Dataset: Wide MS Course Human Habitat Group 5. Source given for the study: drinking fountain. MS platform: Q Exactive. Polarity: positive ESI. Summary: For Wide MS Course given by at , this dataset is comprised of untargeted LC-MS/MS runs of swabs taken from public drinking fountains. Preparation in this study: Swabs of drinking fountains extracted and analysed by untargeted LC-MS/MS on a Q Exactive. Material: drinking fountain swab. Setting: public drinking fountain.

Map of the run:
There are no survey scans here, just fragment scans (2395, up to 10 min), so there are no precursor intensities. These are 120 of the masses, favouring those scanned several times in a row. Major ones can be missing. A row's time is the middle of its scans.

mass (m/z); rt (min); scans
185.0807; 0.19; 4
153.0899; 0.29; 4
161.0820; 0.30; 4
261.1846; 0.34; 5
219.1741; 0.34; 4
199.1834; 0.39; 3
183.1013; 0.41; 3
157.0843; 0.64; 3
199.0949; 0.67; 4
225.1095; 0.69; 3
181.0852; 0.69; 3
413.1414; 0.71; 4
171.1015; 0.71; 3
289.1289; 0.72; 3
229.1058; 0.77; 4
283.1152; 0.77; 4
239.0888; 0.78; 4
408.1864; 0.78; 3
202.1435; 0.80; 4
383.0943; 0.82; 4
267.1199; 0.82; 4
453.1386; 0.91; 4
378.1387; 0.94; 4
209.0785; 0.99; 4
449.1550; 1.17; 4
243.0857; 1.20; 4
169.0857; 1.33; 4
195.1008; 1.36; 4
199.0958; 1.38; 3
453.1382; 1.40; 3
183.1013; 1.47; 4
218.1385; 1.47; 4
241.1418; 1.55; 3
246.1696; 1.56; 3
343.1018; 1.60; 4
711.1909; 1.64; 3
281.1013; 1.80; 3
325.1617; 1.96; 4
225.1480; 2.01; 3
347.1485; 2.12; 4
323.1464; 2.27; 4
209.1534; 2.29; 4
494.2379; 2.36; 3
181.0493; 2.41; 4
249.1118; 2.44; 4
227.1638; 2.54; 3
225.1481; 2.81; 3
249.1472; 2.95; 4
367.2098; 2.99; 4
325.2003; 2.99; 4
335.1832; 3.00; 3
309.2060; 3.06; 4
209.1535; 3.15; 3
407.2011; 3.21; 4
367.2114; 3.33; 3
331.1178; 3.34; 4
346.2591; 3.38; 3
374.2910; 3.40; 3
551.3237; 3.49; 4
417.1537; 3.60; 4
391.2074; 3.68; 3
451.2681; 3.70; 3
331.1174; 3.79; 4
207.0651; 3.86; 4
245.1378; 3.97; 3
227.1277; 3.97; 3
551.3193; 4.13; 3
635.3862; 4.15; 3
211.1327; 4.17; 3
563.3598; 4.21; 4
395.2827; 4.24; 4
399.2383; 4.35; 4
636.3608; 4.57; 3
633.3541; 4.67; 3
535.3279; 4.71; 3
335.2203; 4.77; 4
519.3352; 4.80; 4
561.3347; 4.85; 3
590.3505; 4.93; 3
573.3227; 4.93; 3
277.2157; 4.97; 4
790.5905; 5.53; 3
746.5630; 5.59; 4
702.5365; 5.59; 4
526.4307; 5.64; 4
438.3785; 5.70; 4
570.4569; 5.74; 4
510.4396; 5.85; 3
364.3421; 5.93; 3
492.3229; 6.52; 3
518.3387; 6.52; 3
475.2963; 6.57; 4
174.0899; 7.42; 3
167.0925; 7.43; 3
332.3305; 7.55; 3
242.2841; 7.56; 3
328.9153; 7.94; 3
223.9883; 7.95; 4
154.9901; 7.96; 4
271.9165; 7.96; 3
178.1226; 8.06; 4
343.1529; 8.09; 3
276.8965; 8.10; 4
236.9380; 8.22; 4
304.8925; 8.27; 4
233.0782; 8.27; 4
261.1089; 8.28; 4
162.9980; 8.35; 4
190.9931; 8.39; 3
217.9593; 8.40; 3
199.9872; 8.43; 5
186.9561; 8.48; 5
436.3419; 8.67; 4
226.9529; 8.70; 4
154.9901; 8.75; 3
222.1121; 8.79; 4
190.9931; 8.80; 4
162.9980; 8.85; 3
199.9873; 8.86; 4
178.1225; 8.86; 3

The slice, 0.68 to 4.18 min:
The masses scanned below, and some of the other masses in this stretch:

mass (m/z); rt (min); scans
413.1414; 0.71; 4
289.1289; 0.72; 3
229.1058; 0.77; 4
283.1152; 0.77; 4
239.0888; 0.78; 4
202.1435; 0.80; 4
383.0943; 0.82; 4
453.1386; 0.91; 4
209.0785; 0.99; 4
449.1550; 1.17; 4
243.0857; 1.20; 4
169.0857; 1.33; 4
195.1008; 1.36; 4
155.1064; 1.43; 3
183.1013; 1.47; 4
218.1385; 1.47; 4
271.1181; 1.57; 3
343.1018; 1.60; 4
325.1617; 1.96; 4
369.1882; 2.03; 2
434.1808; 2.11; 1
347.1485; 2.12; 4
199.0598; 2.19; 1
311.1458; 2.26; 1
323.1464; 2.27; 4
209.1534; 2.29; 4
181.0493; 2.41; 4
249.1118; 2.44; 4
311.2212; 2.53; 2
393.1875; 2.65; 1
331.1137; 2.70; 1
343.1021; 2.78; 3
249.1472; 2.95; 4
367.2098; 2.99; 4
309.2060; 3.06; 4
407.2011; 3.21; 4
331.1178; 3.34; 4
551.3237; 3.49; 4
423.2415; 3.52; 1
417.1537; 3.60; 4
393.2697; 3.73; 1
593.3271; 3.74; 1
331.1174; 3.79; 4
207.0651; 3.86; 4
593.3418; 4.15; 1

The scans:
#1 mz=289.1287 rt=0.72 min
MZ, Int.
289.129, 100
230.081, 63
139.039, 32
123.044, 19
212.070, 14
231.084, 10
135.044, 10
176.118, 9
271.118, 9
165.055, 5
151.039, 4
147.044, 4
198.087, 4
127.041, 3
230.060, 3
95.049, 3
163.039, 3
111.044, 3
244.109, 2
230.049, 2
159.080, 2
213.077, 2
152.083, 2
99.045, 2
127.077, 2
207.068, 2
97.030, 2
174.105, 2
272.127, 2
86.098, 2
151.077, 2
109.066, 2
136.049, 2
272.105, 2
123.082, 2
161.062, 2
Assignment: C14H17N4O3+; most likely C14H16N4O3 as [M+H]+. No structure assigned. (p = 0.77).
Assigned peaks: 95.049 C6H7O+ (C8H10N4O2 lost) | 111.044 C6H7O2+ (C8H10N4O lost) | 123.044 C7H7O2+ (C7H10N4O lost) | 135.044 C8H7O2+ (C6H10N4O lost) | 139.039 C7H7O3+ (C7H10N4 lost) | 147.044 C9H7O2+ (C5H10N4O lost) | 151.039 C8H7O3+ (C6H10N4 lost) | 163.039 C9H7O3+ (C5H10N4 lost) | 165.055 C9H9O3+ (C5H8N4 lost) | 176.118 C10H14N3+ (C4H3NO3 lost) | 198.087 C8H12N3O3+ (C6H5N lost) | 212.070 C13H10NO2+ (CH7N3O lost) | 230.081 C13H12NO3+ (CH5N3 lost) | 271.118 C14H15N4O2+ (H2O lost) | 289.129 C14H17N4O3+ precursor

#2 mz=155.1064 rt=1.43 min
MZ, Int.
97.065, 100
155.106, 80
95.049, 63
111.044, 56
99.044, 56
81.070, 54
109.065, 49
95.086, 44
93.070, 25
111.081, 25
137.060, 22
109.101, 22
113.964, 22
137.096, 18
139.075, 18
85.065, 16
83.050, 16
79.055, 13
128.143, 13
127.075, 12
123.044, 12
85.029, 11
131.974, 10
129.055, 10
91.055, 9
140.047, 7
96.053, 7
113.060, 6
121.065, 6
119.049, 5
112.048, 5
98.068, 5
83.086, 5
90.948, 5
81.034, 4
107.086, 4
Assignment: C9H15O2+; most likely C9H14O2 as [M+H]+. No structure assigned. (p = 0.84).
Assigned peaks: 79.055 C6H7+ (C3H8O2 lost) | 81.034 C5H5O+ (C4H10O lost) | 81.070 C6H9+ (C3H6O2 lost) | 83.050 C5H7O+ (C4H8O lost) | 83.086 C6H11+ (C3H4O2 lost) | 85.029 C4H5O2+ (C5H10 lost) | 85.065 C5H9O+ (C4H6O lost) | 91.055 C7H7+ | 93.070 C7H9+ (C2H6O2 lost) | 95.049 C6H7O+ (C3H8O lost) | 95.086 C7H11+ (C2H4O2 lost) | 97.065 C6H9O+ (C3H6O lost) | 99.044 C5H7O2+ (C4H8 lost) | 107.086 C8H11+ (CH4O2 lost) | 109.065 C7H9O+ (C2H6O lost) | 109.101 C8H13+ (CH2O2 lost) | 111.044 C6H7O2+ (C3H8 lost) | 111.081 C7H11O+ (C2H4O lost) | 113.060 C6H9O2+ (C3H6 lost) | 121.065 C8H9O+ | 127.075 C7H11O2+ (C2H4 lost) | 137.096 C9H13O+ (H2O lost) | 139.075 C8H11O2+ (CH4 lost) | 155.106 C9H15O2+ precursor

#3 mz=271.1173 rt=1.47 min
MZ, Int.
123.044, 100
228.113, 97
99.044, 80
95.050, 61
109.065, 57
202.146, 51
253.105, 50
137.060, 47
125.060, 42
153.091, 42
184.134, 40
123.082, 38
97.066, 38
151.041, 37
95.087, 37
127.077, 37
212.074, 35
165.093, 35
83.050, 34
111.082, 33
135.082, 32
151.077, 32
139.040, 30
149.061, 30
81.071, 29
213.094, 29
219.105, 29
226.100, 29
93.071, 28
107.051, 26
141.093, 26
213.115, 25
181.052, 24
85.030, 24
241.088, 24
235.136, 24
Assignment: Precursor loses HNCO to 228.113, C6H10O4 to 125.060, C6H10O5 to 109.065. By mass alone: 125.060 C7H9O2+, 123.044 C7H7O2+, 109.065 C7H9O+, 99.044 C5H7O2+, 95.050 C6H7O+.

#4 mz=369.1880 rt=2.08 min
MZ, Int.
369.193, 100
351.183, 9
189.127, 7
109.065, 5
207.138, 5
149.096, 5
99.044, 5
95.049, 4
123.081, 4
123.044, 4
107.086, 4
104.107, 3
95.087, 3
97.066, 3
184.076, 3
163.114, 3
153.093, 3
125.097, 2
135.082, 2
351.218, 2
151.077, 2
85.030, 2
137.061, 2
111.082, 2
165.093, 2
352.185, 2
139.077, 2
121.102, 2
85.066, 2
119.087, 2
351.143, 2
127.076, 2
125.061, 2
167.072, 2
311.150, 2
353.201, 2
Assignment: By mass alone: 123.044 C7H7O2+, 109.065 C7H9O+, 107.086 C8H11+, 104.107 C5H14NO+, 99.044 C5H7O2+, 95.049 C6H7O+. Possible markers: 104.107 (choline).

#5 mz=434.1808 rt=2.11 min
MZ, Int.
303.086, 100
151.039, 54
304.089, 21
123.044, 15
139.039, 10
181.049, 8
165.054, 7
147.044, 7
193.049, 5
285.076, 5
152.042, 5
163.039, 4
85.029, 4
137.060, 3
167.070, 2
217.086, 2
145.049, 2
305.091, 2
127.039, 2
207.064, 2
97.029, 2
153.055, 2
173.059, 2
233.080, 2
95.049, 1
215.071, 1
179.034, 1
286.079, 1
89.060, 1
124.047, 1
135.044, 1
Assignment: Best ion formula, uncertain: C22H28NO8+. (p = 0.66).
Assigned peaks: 123.044 C7H7O2+ | 139.039 C7H7O3+ | 147.044 C9H7O2+ | 151.039 C8H7O3+ | 163.039 C9H7O3+ | 165.054 C9H9O3+ | 181.049 C9H9O4+ | 193.049 C10H9O4+ | 285.076 C16H13O5+ (C6H15NO3 lost) | 303.086 C16H15O6+ (C6H13NO2 lost)

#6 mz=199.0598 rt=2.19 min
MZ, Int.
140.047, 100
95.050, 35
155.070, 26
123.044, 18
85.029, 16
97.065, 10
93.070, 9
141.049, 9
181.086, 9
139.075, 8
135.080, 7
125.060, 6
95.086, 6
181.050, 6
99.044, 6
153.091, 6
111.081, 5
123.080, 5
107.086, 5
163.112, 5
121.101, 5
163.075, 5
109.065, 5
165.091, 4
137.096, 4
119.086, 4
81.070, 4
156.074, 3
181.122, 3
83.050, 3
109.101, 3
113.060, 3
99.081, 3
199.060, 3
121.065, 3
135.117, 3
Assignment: Tentatively Syringic acid, COc1cc(C(=O)O)cc(OC)c1O or a related isomer (C9H10O5, [M+H]+). (p = 0.52). Class: Benzene and substituted derivatives.
Assigned peaks: 85.029 C4H5O2+ (C5H6O3 lost) | 93.070 C7H9+ (C2H2O5 lost) | 95.050 C6H7O+ (C3H4O4 lost) | 97.065 C6H9O+ (C3H2O4 lost) | 99.044 C5H7O2+ (C4H4O3 lost) | 109.065 C7H9O+ (C2H2O4 lost) | 111.081 C7H11O+ (C2O4 lost) | 123.044 C7H7O2+ (C2H4O3 lost) | 125.060 C7H9O2+ (C2H2O3 lost) | 140.047 C7H8O3+• | 155.070 C8H11O3+ (CO2 lost) | 181.050 C9H9O4+ (H2O lost) | 199.060 C9H11O5+ precursor
Possible structures for C9H10O5 [M+H]+ (probability): Syringic acid, COc1cc(C(=O)O)cc(OC)c1O (16%) | 3-Hydroxy-4,5-dimethoxybenzoic acid, COc1cc(C(=O)O)cc(O)c1OC (16%) | something else (68%)

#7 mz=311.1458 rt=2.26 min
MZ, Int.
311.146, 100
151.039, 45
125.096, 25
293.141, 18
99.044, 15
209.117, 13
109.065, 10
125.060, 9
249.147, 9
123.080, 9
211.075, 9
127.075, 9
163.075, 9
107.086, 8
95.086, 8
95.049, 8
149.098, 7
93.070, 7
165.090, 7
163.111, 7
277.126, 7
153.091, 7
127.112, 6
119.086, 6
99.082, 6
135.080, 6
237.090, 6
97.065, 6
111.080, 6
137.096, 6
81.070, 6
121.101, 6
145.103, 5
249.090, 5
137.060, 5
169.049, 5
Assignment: Best ion formula, uncertain: C14H24NaO6+. Another ion of the same compound would help confirm this. (p = 0.70).
Assigned peaks: 81.070 C6H9+ | 93.070 C7H9+ | 95.049 C6H7O+ | 95.086 C7H11+ | 97.065 C6H9O+ | 99.044 C5H7O2+ | 107.086 C8H11+ | 109.065 C7H9O+ | 111.080 C7H11O+ | 119.086 C9H11+ | 125.060 C7H9O2+ (C7H15NaO4 lost) | 127.075 C7H11O2+ (C7H13NaO4 lost) | 127.112 C8H15O+ (C6H9NaO5 lost) | 137.060 C8H9O2+ | 137.096 C9H13O+ (C5H11NaO5 lost) | 151.039 C8H7O3+ | 163.075 C10H11O2+ | 163.111 C11H15O+ | 165.090 C10H13O2+ | 169.049 C8H9O4+ | 209.117 C12H17O3+ | 249.147 C13H22NaO3+ (CH2O3 lost) | 311.146 C14H24NaO6+ precursor

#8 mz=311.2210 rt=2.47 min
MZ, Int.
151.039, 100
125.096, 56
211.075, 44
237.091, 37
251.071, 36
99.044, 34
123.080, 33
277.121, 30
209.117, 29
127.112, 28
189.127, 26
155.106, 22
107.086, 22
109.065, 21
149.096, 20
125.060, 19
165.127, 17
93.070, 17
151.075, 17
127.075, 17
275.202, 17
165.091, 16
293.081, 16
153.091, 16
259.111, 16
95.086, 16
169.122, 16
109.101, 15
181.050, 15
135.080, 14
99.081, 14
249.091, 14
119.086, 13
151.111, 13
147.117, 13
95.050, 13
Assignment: C18H31O4+; most likely C18H30O4 as [M+H]+. No structure assigned. (p = 0.71).
Assigned peaks: 93.070 C7H9+ | 95.050 C6H7O+ | 95.086 C7H11+ | 99.044 C5H7O2+ | 99.081 C6H11O+ | 107.086 C8H11+ | 109.065 C7H9O+ | 109.101 C8H13+ | 119.086 C9H11+ (C9H20O4 lost) | 125.060 C7H9O2+ (C11H22O2 lost) | 127.075 C7H11O2+ (C11H20O2 lost) | 127.112 C8H15O+ (C10H16O3 lost) | 147.117 C11H15+ (C7H16O4 lost) | 151.039 C8H7O3+ | 151.075 C9H11O2+ (C9H20O2 lost) | 151.111 C10H15O+ (C8H16O3 lost) | 155.106 C9H15O2+ (C9H16O2 lost) | 165.091 C10H13O2+ (C8H18O2 lost) | 165.127 C11H17O+ (C7H14O3 lost) | 169.122 C10H17O2+ (C8H14O2 lost) | 209.117 C12H17O3+ (C6H14O lost) | 275.202 C18H27O2+ (2 H2O lost)

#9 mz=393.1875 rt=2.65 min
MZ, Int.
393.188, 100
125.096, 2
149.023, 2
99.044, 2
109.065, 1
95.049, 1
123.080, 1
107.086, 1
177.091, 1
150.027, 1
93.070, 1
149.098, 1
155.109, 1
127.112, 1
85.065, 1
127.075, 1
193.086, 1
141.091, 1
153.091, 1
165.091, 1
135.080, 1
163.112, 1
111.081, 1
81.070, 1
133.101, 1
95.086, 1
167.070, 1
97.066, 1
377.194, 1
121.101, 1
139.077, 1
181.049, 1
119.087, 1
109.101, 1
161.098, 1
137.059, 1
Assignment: Best ion formula, uncertain: C19H30NaO7+. Another ion of the same compound would help confirm this. (p = 0.54).
Assigned peaks: 81.070 C6H9+ | 85.065 C5H9O+ | 93.070 C7H9+ | 95.049 C6H7O+ | 95.086 C7H11+ | 99.044 C5H7O2+ | 107.086 C8H11+ | 109.065 C7H9O+ | 109.101 C8H13+ | 111.081 C7H11O+ | 127.075 C7H11O2+ | 127.112 C8H15O+ | 137.059 C8H9O2+ | 141.091 C8H13O2+ | 149.023 C8H5O3+ | 163.112 C11H15O+ | 165.091 C10H13O2+ | 167.070 C9H11O3+ | 177.091 C11H13O2+ | 181.049 C9H9O4+ | 193.086 C11H13O3+ | 393.188 C19H30NaO7+ precursor

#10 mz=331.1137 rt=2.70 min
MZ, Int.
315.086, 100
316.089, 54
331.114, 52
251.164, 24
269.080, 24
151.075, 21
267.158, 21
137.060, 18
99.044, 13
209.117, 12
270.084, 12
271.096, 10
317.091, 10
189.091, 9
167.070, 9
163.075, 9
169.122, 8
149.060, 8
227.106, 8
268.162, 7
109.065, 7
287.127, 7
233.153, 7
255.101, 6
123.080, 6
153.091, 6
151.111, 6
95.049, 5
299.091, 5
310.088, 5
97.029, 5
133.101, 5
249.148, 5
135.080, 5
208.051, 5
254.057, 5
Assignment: By mass alone: 109.065 C7H9O+, 99.044 C5H7O2+, 95.049 C6H7O+.

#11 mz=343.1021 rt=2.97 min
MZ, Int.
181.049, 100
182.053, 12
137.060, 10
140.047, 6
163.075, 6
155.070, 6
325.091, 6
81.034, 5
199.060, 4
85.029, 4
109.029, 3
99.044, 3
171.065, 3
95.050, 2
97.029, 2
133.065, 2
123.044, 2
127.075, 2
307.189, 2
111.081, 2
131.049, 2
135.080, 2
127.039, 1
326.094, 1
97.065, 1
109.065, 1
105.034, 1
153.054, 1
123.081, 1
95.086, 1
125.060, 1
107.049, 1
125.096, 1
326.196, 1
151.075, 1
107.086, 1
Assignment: Tentatively COc1cc(C(=O)OCC2OC(O)C(O)C(O)C2O)cc(OC)c1O or a related isomer (C15H20O10, [M+H-H2O]+). (p = 0.52). Class: Tannins.
Assigned peaks: 81.034 C5H5O+ | 137.060 C8H9O2+ | 155.070 C8H11O3+ (C7H8O6 lost) | 163.075 C10H11O2+ (C5H8O7 lost) | 181.049 C9H9O4+ (C6H10O5 lost) | 199.060 C9H11O5+ (C6H8O4 lost) | 325.091 C15H17O8+ (H2O lost)
Possible structures for C15H20O10 [M+H-H2O]+ (probability): COc1cc(C(=O)OCC2OC(O)C(O)C(O)C2O)cc(OC)c1O (34%) | Benzoic acid + 1O, 2MeO, O-Hex, COc1cc(C(=O)OC2OC(CO)C(O)C(O)C2O)cc(OC)c1O (5%) | something else (61%)

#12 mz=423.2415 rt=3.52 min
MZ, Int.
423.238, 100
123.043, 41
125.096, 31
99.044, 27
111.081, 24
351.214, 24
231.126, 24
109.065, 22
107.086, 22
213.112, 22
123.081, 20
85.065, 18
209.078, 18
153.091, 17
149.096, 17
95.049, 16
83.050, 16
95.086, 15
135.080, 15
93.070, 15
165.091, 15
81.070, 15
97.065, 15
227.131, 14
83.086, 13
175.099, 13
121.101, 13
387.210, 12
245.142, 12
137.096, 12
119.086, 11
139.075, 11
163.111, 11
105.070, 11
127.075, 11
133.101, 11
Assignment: By mass alone: 137.096 C9H13O+, 127.075 C7H11O2+, 119.086 C9H11+, 111.081 C7H11O+, 109.065 C7H9O+, 107.086 C8H11+, 105.070 C8H9+, 99.044 C5H7O2+, 97.065 C6H9O+, 95.086 C7H11+, 95.049 C6H7O+, 93.070 C7H9+, 85.065 C5H9O+, 83.086 C6H11+, 83.050 C5H7O+, 81.070 C6H9+.

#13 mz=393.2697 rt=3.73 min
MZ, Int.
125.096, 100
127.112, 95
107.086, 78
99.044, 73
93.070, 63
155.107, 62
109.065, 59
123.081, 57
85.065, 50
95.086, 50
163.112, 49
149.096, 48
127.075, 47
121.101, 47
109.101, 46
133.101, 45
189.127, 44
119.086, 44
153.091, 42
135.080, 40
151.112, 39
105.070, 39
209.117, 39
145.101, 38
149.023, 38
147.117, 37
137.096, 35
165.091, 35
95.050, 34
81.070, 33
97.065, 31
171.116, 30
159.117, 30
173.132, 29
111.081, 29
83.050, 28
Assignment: By mass alone: 173.132 C13H17+, 171.116 C13H15+, 159.117 C12H15+, 151.112 C10H15O+, 147.117 C11H15+, 145.101 C11H13+, 127.112 C8H15O+, 127.075 C7H11O2+, 119.086 C9H11+, 111.081 C7H11O+, 109.101 C8H13+, 109.065 C7H9O+, 107.086 C8H11+, 105.070 C8H9+, 99.044 C5H7O2+, 97.065 C6H9O+, 95.086 C7H11+, 95.050 C6H7O+, 93.070 C7H9+, 85.065 C5H9O+, 83.050 C5H7O+, 81.070 C6H9+. Formula candidates: C17H37N4O6+ 0.32.

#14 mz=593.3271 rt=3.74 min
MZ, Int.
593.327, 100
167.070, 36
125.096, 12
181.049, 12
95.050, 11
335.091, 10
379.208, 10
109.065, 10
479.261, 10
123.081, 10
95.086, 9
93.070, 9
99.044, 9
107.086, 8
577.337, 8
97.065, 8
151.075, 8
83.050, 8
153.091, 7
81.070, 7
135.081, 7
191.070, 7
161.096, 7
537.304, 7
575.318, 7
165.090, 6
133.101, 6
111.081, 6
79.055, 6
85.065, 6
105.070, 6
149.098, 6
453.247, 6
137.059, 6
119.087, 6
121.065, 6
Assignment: Precursor loses H2O to 575.318. By mass alone: 121.065 C8H9O+, 111.081 C7H11O+, 109.065 C7H9O+, 107.086 C8H11+, 105.070 C8H9+, 99.044 C5H7O2+, 97.065 C6H9O+, 95.086 C7H11+, 95.050 C6H7O+, 93.070 C7H9+, 85.065 C5H9O+, 83.050 C5H7O+, 81.070 C6H9+, 79.055 C6H7+. Formula candidates: C36H49O5S+ 0.13; C30H50NaO10+ 0.11.

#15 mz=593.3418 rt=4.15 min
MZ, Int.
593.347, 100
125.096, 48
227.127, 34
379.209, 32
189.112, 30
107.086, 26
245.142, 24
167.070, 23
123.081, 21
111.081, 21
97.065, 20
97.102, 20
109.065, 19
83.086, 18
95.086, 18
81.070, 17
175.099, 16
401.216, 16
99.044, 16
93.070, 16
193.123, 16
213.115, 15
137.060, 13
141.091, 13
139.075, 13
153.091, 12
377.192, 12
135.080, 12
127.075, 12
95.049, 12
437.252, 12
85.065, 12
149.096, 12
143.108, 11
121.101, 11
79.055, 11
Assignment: By mass alone: 141.091 C8H13O2+, 127.075 C7H11O2+, 111.081 C7H11O+, 109.065 C7H9O+, 107.086 C8H11+, 99.044 C5H7O2+, 97.102 C7H13+, 97.065 C6H9O+, 95.086 C7H11+, 95.049 C6H7O+, 93.070 C7H9+, 85.065 C5H9O+, 83.086 C6H11+, 81.070 C6H9+, 79.055 C6H7+. Formula candidates: C31H49N2O9+ 0.20.

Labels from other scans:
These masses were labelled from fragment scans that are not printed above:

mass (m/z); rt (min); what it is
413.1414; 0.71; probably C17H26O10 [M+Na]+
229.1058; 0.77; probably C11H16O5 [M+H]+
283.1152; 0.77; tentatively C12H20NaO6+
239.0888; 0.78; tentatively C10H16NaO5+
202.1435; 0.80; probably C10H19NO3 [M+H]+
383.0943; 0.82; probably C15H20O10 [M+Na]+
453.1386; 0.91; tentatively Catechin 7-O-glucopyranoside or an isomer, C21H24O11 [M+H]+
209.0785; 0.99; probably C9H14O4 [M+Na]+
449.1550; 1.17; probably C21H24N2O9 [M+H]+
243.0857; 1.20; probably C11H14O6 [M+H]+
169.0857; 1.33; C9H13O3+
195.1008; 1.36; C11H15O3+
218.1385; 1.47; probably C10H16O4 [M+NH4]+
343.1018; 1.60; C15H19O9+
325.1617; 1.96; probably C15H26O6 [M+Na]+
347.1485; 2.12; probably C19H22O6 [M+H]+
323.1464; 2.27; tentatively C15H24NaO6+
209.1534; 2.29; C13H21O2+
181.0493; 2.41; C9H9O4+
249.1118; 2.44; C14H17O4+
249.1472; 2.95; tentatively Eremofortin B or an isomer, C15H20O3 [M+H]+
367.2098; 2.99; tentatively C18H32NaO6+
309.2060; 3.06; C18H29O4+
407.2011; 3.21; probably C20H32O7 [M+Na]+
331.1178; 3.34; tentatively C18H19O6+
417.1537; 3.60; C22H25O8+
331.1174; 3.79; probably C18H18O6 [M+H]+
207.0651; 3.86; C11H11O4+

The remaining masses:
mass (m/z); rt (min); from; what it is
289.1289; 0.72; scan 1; probably C14H16N4O3 [M+H]+
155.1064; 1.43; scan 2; probably C9H14O2 [M+H]+
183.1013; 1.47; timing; probably [M+H-H2O]+ of the molecule that gives 218.1385 (C10H16O4)
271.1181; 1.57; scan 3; unassigned
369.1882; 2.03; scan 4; unassigned
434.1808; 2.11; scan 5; tentatively C22H28NO8+
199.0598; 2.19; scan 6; tentatively Syringic acid or an isomer, C9H10O5 [M+H]+
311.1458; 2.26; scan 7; tentatively C14H24NaO6+
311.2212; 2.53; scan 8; probably C18H30O4 [M+H]+
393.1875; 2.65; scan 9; tentatively C19H30NaO7+
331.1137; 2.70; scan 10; unassigned
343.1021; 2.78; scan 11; tentatively COc1cc(C(=O)OCC2OC(O)C(O)C(O)C2O)cc(OC)c1O or an isomer, C15H20O10 [M+H-H2O]+
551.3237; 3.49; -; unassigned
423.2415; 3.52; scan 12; unassigned
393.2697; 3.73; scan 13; unassigned
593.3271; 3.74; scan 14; unassigned
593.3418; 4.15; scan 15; unassigned

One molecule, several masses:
- At 1.47 min, 2 masses probably come from one molecule, C10H16O4: 218.1385 [M+NH4]+ and 183.1013 [M+H-H2O]+.